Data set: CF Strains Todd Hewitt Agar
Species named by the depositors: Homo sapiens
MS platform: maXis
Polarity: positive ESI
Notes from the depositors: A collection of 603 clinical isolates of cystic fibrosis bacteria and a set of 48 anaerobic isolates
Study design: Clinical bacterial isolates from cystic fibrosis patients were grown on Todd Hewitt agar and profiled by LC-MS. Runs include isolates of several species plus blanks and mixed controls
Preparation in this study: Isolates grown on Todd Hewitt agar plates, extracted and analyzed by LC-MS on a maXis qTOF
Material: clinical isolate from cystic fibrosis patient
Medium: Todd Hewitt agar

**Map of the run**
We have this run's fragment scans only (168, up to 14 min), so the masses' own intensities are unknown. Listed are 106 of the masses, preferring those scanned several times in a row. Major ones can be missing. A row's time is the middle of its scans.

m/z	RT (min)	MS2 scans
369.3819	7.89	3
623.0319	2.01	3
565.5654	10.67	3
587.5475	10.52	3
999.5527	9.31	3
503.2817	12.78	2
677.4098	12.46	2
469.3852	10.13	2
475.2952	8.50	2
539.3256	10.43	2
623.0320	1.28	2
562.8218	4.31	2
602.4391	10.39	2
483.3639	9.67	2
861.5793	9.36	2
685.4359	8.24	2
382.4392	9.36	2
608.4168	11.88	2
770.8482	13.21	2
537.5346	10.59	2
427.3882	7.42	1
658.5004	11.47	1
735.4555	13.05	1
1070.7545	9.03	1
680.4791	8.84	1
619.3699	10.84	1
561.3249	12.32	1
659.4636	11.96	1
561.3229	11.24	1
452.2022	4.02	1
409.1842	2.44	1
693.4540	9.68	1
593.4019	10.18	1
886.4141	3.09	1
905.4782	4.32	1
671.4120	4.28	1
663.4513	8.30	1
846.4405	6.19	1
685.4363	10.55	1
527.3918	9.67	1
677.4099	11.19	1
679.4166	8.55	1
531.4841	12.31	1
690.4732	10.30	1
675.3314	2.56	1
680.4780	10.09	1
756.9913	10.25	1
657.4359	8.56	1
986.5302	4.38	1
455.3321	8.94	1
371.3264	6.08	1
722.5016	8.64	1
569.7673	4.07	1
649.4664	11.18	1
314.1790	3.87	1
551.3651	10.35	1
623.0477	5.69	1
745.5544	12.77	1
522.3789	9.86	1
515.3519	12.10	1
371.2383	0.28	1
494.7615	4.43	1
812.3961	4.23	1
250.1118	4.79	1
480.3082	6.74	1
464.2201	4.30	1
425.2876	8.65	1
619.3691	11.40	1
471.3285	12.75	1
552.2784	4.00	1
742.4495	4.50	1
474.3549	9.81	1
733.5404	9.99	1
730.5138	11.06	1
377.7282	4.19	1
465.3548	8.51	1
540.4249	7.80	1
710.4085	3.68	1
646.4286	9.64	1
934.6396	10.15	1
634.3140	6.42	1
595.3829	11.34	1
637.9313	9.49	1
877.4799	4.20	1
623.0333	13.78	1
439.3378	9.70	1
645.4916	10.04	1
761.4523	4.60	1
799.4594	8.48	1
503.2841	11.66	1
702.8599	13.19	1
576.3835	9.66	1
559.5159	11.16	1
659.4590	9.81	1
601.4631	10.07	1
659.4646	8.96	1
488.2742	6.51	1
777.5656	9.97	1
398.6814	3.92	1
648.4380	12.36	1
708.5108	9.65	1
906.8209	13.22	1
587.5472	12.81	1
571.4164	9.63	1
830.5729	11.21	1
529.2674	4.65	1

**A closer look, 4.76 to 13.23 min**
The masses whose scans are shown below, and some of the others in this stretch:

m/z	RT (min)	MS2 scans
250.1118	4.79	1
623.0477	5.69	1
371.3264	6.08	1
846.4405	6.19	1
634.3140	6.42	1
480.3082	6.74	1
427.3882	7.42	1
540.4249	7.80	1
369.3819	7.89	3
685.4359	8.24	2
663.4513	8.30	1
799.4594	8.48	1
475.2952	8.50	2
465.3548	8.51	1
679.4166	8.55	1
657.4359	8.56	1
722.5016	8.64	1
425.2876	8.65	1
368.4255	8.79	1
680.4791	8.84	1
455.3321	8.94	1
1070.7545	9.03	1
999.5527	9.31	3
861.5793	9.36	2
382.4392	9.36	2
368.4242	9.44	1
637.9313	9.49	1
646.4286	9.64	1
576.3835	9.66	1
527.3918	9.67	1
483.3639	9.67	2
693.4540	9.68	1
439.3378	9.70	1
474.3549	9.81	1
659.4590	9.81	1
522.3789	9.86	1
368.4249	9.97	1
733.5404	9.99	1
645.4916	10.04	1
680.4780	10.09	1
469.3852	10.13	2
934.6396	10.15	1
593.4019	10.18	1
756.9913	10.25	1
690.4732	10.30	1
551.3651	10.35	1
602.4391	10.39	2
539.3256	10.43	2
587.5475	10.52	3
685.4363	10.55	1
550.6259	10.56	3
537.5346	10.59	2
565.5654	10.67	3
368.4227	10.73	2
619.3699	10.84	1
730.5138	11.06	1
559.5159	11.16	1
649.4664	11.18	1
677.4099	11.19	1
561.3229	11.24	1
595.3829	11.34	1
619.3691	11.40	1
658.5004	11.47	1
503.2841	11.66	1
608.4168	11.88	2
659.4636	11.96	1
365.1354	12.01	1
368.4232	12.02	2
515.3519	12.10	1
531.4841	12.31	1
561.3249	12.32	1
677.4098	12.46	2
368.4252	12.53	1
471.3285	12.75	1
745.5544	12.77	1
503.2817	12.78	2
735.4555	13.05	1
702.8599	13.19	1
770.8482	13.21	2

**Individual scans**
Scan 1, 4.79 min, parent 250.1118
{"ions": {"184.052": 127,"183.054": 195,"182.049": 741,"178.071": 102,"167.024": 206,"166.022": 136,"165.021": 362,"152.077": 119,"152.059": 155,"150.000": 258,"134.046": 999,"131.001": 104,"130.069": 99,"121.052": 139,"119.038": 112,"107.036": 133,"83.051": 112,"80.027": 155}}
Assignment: C11H16N5S+; most likely C11H15N5S as [M+H]+. No structure assigned. Confidence 0.94.
Peak formulas, by exact mass: 182.049: C6H8N5S+ (C5H8 lost) | 165.021: C6H5N4S+ (C5H11N lost) | 134.046: C5H4N5+ (C6H12S lost) | 130.069: C6H12NS+ (C5H4N4 lost) | 121.052: C5H5N4+ (C6H11NS lost) | 107.036: C4H3N4+ (C7H13NS lost)
Ranked candidates for C11H15N5S [M+H]+: N-(3-methylbut-2-enyl)-2-methylsulfanyl-7H-purin-6-amine, CSc1nc(NCC=C(C)C)c2[nH]cnc2n1: 32% | 2-methylsulfanyl-N-pent-1-enyl-7H-purin-6-amine, CCCC=CNc1nc(SC)nc2nc[nH]c12: 4% | none of these: 64%

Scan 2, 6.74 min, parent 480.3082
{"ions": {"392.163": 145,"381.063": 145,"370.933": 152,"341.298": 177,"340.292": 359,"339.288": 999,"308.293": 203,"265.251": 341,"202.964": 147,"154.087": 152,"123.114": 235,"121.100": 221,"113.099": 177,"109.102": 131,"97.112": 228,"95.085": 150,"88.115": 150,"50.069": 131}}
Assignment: Lipid: LPE 18:1 (C23H46NO7P, [M+H]+). The chain is known only by its carbons and double bonds.
Peak formulas, by exact mass: 339.288: C21H39O3+ (C2H8NO4P lost) | 308.293: C20H38NO+ (C3H9O6P lost) | 265.251: C18H33O+ | 154.087: C8H12NO2+ | 121.100: C9H13+ | 109.102: C8H13+ | 95.085: C7H11+

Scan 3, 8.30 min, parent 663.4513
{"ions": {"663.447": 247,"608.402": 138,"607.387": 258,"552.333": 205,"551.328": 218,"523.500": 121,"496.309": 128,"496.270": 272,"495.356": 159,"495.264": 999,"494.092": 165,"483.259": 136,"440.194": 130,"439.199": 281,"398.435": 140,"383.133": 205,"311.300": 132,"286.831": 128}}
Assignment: C42H64O4P+; most likely C42H63O4P as [M+H]+. No structure assigned. Confidence 0.80. Class: Organic phosphoric acids and derivatives.
Peak formulas, by exact mass: 663.447: precursor | 607.387: C38H56O4P+ (C4H8 lost) | 551.328: C34H48O4P+ (C8H16 lost) | 495.356: C29H52O4P+ (C13H12 lost) | 495.264: C30H40O4P+ (C12H24 lost) | 439.199: C26H32O4P+
Ranked candidates for C42H63O4P [M+H]+: Tris(2,4-di-tert-butylphenyl)phosphate, CC(C)(C)c1ccc(OP(=O)(Oc2ccc(C(C)(C)C)cc2C(C)(C)C)Oc2ccc(C(C)(C)C)cc2C(C)(C)C)c(C(C)(C)C)c1: 31% | tris(2,6-ditert-butylphenyl) phosphate, CC(C)(C)c1cccc(C(C)(C)C)c1OP(=O)(Oc1c(C(C)(C)C)cccc1C(C)(C)C)Oc1c(C(C)(C)C)cccc1C(C)(C)C: 9% | CC(C)(C)c1cc(OP(=O)(Oc2ccc(C(C)(C)C)cc2C(C)(C)C)Oc2ccc(C(C)(C)C)cc2C(C)(C)C)cc(C(C)(C)C)c1: 4% | none of these: 56%

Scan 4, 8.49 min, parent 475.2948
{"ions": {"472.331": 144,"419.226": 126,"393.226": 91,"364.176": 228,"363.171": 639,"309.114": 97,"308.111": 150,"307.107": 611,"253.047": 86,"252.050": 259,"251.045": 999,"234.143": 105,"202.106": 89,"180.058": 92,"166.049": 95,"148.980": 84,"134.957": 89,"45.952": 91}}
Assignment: Ion formula probably C28H44O4P+. This scan alone may not settle the call. Confidence 0.76.
Peak formulas, by exact mass: 363.171: C20H28O4P+ (C8H16 lost) | 307.107: C16H20O4P+ (C12H24 lost) | 251.045: C12H12O4P+
Ranked candidates for C28H43O4P [M+H]+: CC(C)(C)CC(C)(C)c1ccc(OP(=O)(O)Oc2ccc(C(C)(C)CC(C)(C)C)cc2)cc1: 16% | bis(4-tert-butylphenyl) 2-ethylhexyl phosphate, CCCCC(CC)COP(=O)(Oc1ccc(C(C)(C)C)cc1)Oc1ccc(C(C)(C)C)cc1: 12% | none of these: 72%

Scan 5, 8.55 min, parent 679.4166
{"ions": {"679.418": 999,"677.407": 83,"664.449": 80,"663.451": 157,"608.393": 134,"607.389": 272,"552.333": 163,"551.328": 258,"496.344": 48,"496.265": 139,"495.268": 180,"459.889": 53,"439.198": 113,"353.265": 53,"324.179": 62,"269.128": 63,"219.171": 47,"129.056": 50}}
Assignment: Ion formula probably C39H60NaO8+. Another ion of the same compound would help confirm this.

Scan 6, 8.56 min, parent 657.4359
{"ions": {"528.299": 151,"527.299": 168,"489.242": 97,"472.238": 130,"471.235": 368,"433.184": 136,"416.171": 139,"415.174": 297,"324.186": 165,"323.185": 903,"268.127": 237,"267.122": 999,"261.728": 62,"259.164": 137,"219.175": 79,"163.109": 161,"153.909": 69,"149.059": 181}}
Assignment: Tentatively CC(C)(C)c1cc(CCC(=O)OCC(CO)(CO)COC(=O)CCc2cc(C(C)(C)C)c(O)c(C(C)(C)C)c2)cc(C(C)(C)C)c1O (C39H60O8, [M+H]+). Confidence 0.62.
Peak formulas, by exact mass: 527.299: C31H43O7+ (C8H18O lost) | 471.235: C27H35O7+ (C12H26O lost) | 433.184: C23H29O8+ | 415.174: C23H27O7+ | 323.185: C18H27O5+ | 267.122: C14H19O5+ | 219.175: C15H23O+ | 149.059: C9H9O2+
Ranked candidates for C39H60O8 [M+H]+: CC(C)(C)c1cc(CCC(=O)OCC(CO)(CO)COC(=O)CCc2cc(C(C)(C)C)c(O)c(C(C)(C)C)c2)cc(C(C)(C)C)c1O: 62% | CC(C)(C)c1cc(CCC(=O)OCC(C)(COC(=O)CCc2cc(C(C)(C)C)c(O)c(C(C)(C)C)c2)C(O)O)cc(C(C)(C)C)c1O: 7% | none of these: 31%

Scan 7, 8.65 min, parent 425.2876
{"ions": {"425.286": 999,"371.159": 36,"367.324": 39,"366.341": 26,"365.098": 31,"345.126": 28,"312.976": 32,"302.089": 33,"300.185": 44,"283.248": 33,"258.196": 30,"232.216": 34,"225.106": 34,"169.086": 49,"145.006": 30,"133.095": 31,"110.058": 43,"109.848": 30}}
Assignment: Ion formula probably C22H42NaO6+. This scan alone may not settle the call.

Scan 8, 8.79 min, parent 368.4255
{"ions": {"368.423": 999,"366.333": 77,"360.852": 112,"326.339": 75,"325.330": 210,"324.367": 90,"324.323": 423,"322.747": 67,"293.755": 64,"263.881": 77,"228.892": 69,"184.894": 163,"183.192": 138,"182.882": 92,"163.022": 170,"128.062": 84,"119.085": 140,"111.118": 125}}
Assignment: Ion formula probably C25H54N+. This scan alone may not settle the call.

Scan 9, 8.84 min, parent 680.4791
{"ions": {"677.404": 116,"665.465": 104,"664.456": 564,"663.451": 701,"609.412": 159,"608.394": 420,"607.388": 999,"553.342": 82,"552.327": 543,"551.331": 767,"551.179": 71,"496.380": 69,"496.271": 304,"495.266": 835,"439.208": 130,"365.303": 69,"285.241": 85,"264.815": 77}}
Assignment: [M+NH4]+ of C42H63O4P; probably Tris(2,4-di-tert-butylphenyl)phosphate, CC(C)(C)c1ccc(OP(=O)(Oc2ccc(C(C)(C)C)cc2C(C)(C)C)Oc2ccc(C(C)(C)C)cc2C(C)(C)C)c(C(C)(C)C)c1 or a near isomer. Confidence 0.81.
Peak formulas, by exact mass: 663.451: C42H64O4P+ (NH3 lost) | 607.388: C38H56O4P+ (C4H11N lost) | 553.342: C34H50O4P+ (C8H17N lost) | 551.331: C34H48O4P+ (C8H19N lost) | 495.266: C30H40O4P+ (C12H27N lost)
Ranked candidates for C42H63O4P [M+NH4]+: Tris(2,4-di-tert-butylphenyl)phosphate, CC(C)(C)c1ccc(OP(=O)(Oc2ccc(C(C)(C)C)cc2C(C)(C)C)Oc2ccc(C(C)(C)C)cc2C(C)(C)C)c(C(C)(C)C)c1: 40% | none of these: 60%

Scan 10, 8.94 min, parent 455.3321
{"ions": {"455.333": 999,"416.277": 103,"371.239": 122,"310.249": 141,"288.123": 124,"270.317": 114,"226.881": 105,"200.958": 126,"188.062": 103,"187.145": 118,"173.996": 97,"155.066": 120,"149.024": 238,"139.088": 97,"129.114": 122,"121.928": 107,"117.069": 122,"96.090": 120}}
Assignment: By mass alone: 117.069 C9H9+. No confident formula. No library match.

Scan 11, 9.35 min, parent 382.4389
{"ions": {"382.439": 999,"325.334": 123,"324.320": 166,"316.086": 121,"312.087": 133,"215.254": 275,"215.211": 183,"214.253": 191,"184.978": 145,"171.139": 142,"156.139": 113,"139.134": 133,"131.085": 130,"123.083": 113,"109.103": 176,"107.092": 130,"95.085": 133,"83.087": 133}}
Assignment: Ion formula probably C26H56N+. This scan alone may not settle the call. Much of the strong signal is not assigned to this ion.

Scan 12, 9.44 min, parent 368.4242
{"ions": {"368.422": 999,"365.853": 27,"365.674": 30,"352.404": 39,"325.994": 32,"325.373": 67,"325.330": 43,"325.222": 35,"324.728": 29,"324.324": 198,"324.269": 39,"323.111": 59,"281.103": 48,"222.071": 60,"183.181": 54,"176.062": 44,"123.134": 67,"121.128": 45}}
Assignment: Ion formula probably C25H54N+. This scan alone may not settle the call.

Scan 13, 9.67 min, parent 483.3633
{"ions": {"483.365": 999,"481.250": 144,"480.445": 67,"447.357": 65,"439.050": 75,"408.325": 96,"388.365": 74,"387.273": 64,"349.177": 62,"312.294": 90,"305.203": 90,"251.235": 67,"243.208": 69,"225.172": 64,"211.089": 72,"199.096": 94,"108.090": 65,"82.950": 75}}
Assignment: Ion formula probably C26H52NaO6+. Another ion of the same compound would help confirm this.

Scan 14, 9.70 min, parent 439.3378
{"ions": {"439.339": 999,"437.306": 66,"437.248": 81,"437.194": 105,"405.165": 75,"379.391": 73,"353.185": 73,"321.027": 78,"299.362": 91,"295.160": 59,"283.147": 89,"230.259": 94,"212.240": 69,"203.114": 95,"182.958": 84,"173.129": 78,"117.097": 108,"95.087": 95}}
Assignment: Ion formula probably C24H48NaO5+. Another ion of the same compound would help confirm this.

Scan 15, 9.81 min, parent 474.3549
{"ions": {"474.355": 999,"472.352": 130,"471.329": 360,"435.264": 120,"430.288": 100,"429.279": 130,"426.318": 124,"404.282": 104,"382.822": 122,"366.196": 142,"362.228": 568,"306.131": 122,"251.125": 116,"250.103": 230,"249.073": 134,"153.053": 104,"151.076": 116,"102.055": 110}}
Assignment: Ion formula probably C29H48NO4+. This scan alone may not settle the call.

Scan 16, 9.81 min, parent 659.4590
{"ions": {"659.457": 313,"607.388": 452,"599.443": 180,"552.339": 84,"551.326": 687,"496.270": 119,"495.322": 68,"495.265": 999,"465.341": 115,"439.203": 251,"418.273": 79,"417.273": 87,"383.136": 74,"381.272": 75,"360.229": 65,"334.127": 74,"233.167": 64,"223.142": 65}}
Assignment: Composition C36H64N2NaO7+; not identified further. This scan alone may not settle the call. Much of the strong signal is not assigned to this ion.

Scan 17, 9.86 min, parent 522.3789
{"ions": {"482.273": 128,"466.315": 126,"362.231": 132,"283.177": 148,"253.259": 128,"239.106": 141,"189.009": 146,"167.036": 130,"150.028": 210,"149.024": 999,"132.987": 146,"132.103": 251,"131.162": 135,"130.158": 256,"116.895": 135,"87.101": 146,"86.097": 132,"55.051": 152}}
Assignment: Ion formula probably C30H52NO6+.

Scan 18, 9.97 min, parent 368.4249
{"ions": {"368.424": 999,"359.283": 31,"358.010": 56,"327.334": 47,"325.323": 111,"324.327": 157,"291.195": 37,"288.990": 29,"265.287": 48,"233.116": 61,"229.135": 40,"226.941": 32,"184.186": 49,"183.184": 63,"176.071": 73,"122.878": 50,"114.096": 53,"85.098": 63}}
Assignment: Ion formula probably C25H54N+. This scan alone may not settle the call.

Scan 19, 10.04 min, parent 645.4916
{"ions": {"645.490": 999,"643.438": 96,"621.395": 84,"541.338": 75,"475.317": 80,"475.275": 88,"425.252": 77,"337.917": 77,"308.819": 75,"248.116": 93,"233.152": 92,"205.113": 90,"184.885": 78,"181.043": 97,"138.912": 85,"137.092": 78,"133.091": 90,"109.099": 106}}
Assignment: Ion formula probably C34H70NaO9+. Another ion of the same compound would help confirm this.

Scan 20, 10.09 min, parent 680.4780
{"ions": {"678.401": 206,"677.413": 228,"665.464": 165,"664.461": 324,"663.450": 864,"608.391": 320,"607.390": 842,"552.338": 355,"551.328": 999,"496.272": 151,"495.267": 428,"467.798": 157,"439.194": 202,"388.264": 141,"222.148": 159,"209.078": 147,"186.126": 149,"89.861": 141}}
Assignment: Tentatively Tris(2,4-di-tert-butylphenyl)phosphate, CC(C)(C)c1ccc(OP(=O)(Oc2ccc(C(C)(C)C)cc2C(C)(C)C)Oc2ccc(C(C)(C)C)cc2C(C)(C)C)c(C(C)(C)C)c1 (C42H63O4P, [M+NH4]+). Confidence 0.63.
Peak formulas, by exact mass: 663.450: C42H64O4P+ (NH3 lost) | 607.390: C38H56O4P+ (C4H11N lost) | 551.328: C34H48O4P+ (C8H19N lost) | 495.267: C30H40O4P+ (C12H27N lost) | 388.264: C27H34NO+ | 186.126: C13H16N+
Ranked candidates for C42H63O4P [M+NH4]+: Tris(2,4-di-tert-butylphenyl)phosphate, CC(C)(C)c1ccc(OP(=O)(Oc2ccc(C(C)(C)C)cc2C(C)(C)C)Oc2ccc(C(C)(C)C)cc2C(C)(C)C)c(C(C)(C)C)c1: 63% | none of these: 37%

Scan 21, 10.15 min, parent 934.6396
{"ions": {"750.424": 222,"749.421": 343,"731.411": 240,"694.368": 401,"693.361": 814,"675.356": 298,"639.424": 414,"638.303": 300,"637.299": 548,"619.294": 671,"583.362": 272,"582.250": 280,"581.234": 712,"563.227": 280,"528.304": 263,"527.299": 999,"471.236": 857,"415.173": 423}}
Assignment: Ion formula probably C56H88NO10+. Another ion of the same compound would help confirm this. Confidence 0.73.
Peak formulas, by exact mass: 750.424: C43H60NO10+ (C13H28 lost) | 749.421: C44H61O10+ (C12H27N lost) | 693.361: C40H53O10+ | 639.424: C39H59O7+ | 637.299: C36H45O10+ | 583.362: C35H51O7+ | 581.234: C32H37O10+ | 527.299: C31H43O7+ | 471.236: C27H35O7+ | 415.173: C23H27O7+

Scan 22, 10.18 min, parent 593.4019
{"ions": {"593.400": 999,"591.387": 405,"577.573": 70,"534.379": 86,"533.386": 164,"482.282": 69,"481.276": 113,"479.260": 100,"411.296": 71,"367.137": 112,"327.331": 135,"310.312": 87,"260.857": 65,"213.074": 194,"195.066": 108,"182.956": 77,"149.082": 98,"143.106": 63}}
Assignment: Ion formula probably C32H58NaO8+.

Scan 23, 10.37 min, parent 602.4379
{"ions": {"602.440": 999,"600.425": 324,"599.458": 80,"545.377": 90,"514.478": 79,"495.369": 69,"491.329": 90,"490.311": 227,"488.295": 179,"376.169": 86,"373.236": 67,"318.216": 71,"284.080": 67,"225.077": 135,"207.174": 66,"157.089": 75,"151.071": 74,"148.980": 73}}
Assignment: Ion formula probably C34H61NNaO6+. This scan alone may not settle the call.

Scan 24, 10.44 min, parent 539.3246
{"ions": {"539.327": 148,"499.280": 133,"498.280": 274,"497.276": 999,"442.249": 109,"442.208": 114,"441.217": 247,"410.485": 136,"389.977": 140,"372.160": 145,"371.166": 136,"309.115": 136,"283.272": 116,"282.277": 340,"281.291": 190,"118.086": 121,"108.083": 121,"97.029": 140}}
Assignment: Ion formula probably C31H49NaO4P+. Another ion of the same compound would help confirm this. Much of the strong signal is not assigned to this ion.

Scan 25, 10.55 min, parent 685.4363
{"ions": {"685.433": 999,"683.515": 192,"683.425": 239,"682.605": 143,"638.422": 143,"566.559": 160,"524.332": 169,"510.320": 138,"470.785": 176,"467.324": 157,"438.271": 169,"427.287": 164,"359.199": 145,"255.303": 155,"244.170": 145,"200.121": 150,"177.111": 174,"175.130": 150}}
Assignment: Ion formula probably C42H63NaO4P+. Another ion of the same compound would help confirm this.

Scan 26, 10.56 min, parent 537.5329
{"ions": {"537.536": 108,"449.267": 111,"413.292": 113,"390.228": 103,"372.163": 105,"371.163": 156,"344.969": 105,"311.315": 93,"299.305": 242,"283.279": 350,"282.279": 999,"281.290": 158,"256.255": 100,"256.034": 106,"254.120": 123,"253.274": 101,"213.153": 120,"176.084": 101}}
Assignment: Ion formula probably C34H69N2O2+.

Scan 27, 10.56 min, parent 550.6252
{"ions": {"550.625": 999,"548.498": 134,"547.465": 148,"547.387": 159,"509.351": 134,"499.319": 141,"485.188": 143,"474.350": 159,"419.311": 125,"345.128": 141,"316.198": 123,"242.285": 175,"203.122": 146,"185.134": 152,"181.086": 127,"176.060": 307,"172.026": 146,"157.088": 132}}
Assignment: Ion formula probably C38H80N+. This scan alone may not settle the call. Much of the strong signal is not assigned to this ion.

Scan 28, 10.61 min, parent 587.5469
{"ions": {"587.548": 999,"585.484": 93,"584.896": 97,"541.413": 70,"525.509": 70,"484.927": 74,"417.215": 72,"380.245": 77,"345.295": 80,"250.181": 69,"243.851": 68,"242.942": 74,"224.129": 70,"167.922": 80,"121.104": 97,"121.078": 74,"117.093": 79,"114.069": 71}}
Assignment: Ion formula probably C36H72N2NaO2+. Another ion of the same compound would help confirm this.

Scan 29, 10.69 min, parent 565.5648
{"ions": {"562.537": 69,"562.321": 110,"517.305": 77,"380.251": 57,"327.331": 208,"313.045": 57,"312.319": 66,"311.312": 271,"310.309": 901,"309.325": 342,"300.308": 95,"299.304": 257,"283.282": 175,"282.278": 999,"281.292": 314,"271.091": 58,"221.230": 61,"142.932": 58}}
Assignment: [M+H]+ of C36H72N2O2; probably N-[2-(hexadecanoylamino)ethyl]octadecanamide, CCCCCCCCCCCCCCCCCC(=O)NCCNC(=O)CCCCCCCCCCCCCCC or a near isomer. Confidence 0.73. Class: Fatty Acyls. This scan alone may not settle the call.
Peak formulas, by exact mass: 310.309: C20H40NO+ | 309.325: C20H41N2+ | 299.304: C18H39N2O+ | 282.278: C18H36NO+ | 281.292: C18H37N2+

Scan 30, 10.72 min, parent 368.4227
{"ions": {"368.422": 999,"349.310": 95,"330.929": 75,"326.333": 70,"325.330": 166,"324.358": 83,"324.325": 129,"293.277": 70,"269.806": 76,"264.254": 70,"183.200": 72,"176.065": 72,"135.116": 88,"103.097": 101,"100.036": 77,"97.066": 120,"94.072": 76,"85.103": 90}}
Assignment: Composition C25H54N+; not identified further. This scan alone may not settle the call.

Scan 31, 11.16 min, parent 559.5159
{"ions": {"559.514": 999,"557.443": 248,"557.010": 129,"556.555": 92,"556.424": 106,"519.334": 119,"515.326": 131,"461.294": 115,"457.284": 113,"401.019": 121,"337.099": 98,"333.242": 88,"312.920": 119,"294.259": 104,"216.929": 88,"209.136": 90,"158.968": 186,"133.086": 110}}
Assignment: Ion formula probably C34H68N2NaO2+. Another ion of the same compound would help confirm this.

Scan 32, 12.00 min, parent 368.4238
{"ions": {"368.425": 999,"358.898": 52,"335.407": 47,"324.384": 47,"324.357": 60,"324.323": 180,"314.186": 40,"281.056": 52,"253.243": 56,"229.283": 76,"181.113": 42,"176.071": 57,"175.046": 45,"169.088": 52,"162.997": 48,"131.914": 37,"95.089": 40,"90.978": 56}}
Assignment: Ion formula probably C25H54N+. This scan alone may not settle the call.

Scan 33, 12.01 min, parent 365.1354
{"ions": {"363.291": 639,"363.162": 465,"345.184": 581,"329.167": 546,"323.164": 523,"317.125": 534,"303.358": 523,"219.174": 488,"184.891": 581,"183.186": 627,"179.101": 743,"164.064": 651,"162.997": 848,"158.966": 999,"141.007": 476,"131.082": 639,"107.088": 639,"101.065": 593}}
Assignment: Ion formula probably C20H22NaO5+. This scan alone may not settle the call. Much of the strong signal is not assigned to this ion.

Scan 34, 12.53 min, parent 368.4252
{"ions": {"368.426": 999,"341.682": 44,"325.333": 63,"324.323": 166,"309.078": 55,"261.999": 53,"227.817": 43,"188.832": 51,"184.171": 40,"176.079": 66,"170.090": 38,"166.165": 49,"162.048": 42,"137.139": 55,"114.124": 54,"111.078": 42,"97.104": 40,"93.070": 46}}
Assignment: Ion formula probably C25H54N+.

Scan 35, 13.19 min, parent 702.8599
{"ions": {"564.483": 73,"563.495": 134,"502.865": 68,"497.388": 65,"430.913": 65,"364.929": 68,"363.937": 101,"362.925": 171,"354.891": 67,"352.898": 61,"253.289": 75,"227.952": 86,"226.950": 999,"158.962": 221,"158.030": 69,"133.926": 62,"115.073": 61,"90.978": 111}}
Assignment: Reads as salt cluster ion. This scan alone may not settle the call. Confidence 0.80.

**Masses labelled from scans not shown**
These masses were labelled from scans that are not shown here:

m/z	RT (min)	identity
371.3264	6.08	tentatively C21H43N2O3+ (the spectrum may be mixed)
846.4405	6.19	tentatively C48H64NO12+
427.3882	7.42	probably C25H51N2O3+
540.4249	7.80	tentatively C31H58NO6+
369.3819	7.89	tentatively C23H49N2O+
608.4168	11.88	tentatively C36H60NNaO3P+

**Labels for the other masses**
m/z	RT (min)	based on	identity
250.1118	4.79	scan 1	probably C11H15N5S [M+H]+
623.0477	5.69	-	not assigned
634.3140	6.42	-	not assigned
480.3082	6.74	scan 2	LPE 18:1, C23H46NO7P [M+H]+
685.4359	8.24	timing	probably [M+Na]+ of the molecule that gives 663.4513 (C42H63O4P)
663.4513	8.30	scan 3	probably C42H63O4P [M+H]+
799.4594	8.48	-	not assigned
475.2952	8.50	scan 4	tentatively C28H44O4P+
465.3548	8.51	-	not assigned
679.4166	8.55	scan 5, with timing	probably [M+Na]+ of the molecule that gives 657.4359 (C39H60O8), usually a lab contaminant
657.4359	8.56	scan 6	tentatively CC(C)(C)c1cc(CCC(=O)OCC(CO)(CO)COC(=O)CCc2cc(C(C)(C)C)c(O)c(C(C)(C)C)c2)cc(C(C)(C)C)c1O, C39H60O8 [M+H]+, usually a lab contaminant
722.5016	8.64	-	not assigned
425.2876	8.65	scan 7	tentatively C22H42NaO6+
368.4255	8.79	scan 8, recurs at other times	tentatively C25H54N+ (perhaps background, or a peak's tail)
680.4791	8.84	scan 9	likely Tris(2,4-di-tert-butylphenyl)phosphate or an isomer, C42H63O4P [M+NH4]+, usually a lab contaminant
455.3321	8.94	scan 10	not assigned
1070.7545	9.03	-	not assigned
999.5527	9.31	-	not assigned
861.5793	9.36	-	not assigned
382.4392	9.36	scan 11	tentatively C26H56N+ (the spectrum may be mixed)
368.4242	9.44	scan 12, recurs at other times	tentatively C25H54N+ (perhaps background, or a peak's tail)
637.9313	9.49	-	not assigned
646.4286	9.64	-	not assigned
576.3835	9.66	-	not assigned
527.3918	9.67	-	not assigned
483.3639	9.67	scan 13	tentatively C26H52NaO6+
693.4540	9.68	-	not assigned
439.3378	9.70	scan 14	tentatively C24H48NaO5+
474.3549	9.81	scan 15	tentatively C29H48NO4+
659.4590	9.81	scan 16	probably C36H64N2NaO7+ (the spectrum may be mixed)
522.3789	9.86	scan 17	tentatively C30H52NO6+
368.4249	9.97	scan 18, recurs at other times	tentatively C25H54N+ (perhaps background, or a peak's tail)
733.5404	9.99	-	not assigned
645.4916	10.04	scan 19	tentatively C34H70NaO9+
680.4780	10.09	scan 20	tentatively Tris(2,4-di-tert-butylphenyl)phosphate, C42H63O4P [M+NH4]+, usually a lab contaminant
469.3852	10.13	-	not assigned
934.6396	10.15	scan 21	tentatively C56H88NO10+
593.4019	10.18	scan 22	tentatively C32H58NaO8+
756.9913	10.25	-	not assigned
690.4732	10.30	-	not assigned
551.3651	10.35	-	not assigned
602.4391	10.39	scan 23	tentatively C34H61NNaO6+
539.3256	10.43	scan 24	tentatively C31H49NaO4P+ (the spectrum may be mixed)
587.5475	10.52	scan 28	tentatively C36H72N2NaO2+
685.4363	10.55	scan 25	tentatively C42H63NaO4P+
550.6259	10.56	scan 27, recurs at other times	tentatively C38H80N+ (the spectrum may be mixed) (perhaps background, or a peak's tail)
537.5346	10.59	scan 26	tentatively C34H69N2O2+
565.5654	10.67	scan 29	likely N-[2-(hexadecanoylamino)ethyl]octadecanamide or an isomer, C36H72N2O2 [M+H]+, usually a lab contaminant
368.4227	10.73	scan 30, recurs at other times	probably C25H54N+ (perhaps background, or a peak's tail)
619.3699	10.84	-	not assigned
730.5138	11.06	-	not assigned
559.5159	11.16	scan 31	tentatively C34H68N2NaO2+
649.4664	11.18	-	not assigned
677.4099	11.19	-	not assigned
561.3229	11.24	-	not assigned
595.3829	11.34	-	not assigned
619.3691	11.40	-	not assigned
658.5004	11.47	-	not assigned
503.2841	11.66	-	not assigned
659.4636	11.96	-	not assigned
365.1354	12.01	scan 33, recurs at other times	tentatively C20H22NaO5+ (the spectrum may be mixed) (perhaps background, or a peak's tail)
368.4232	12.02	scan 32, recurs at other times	tentatively C25H54N+ (perhaps background, or a peak's tail)
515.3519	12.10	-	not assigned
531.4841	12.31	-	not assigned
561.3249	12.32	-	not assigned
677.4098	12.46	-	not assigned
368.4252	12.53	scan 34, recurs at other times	tentatively C25H54N+ (perhaps background, or a peak's tail)
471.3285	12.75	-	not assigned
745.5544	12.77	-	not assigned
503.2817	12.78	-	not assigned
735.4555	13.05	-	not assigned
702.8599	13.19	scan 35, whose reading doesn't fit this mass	not assigned
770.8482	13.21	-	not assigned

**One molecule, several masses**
- At 8.30 min, 2 masses probably come from one molecule, C42H63O4P: 663.4513 [M+H]+ and 685.4359 [M+Na]+.
- At 8.56 min, 2 masses probably come from one molecule, tentatively CC(C)(C)c1cc(CCC(=O)OCC(CO)(CO)COC(=O)CCc2cc(C(C)(C)C)c(O)c(C(C)(C)C)c2)cc(C(C)(C)C)c1O (C39H60O8), usually a lab contaminant: 657.4359 [M+H]+ and 679.4166 [M+Na]+.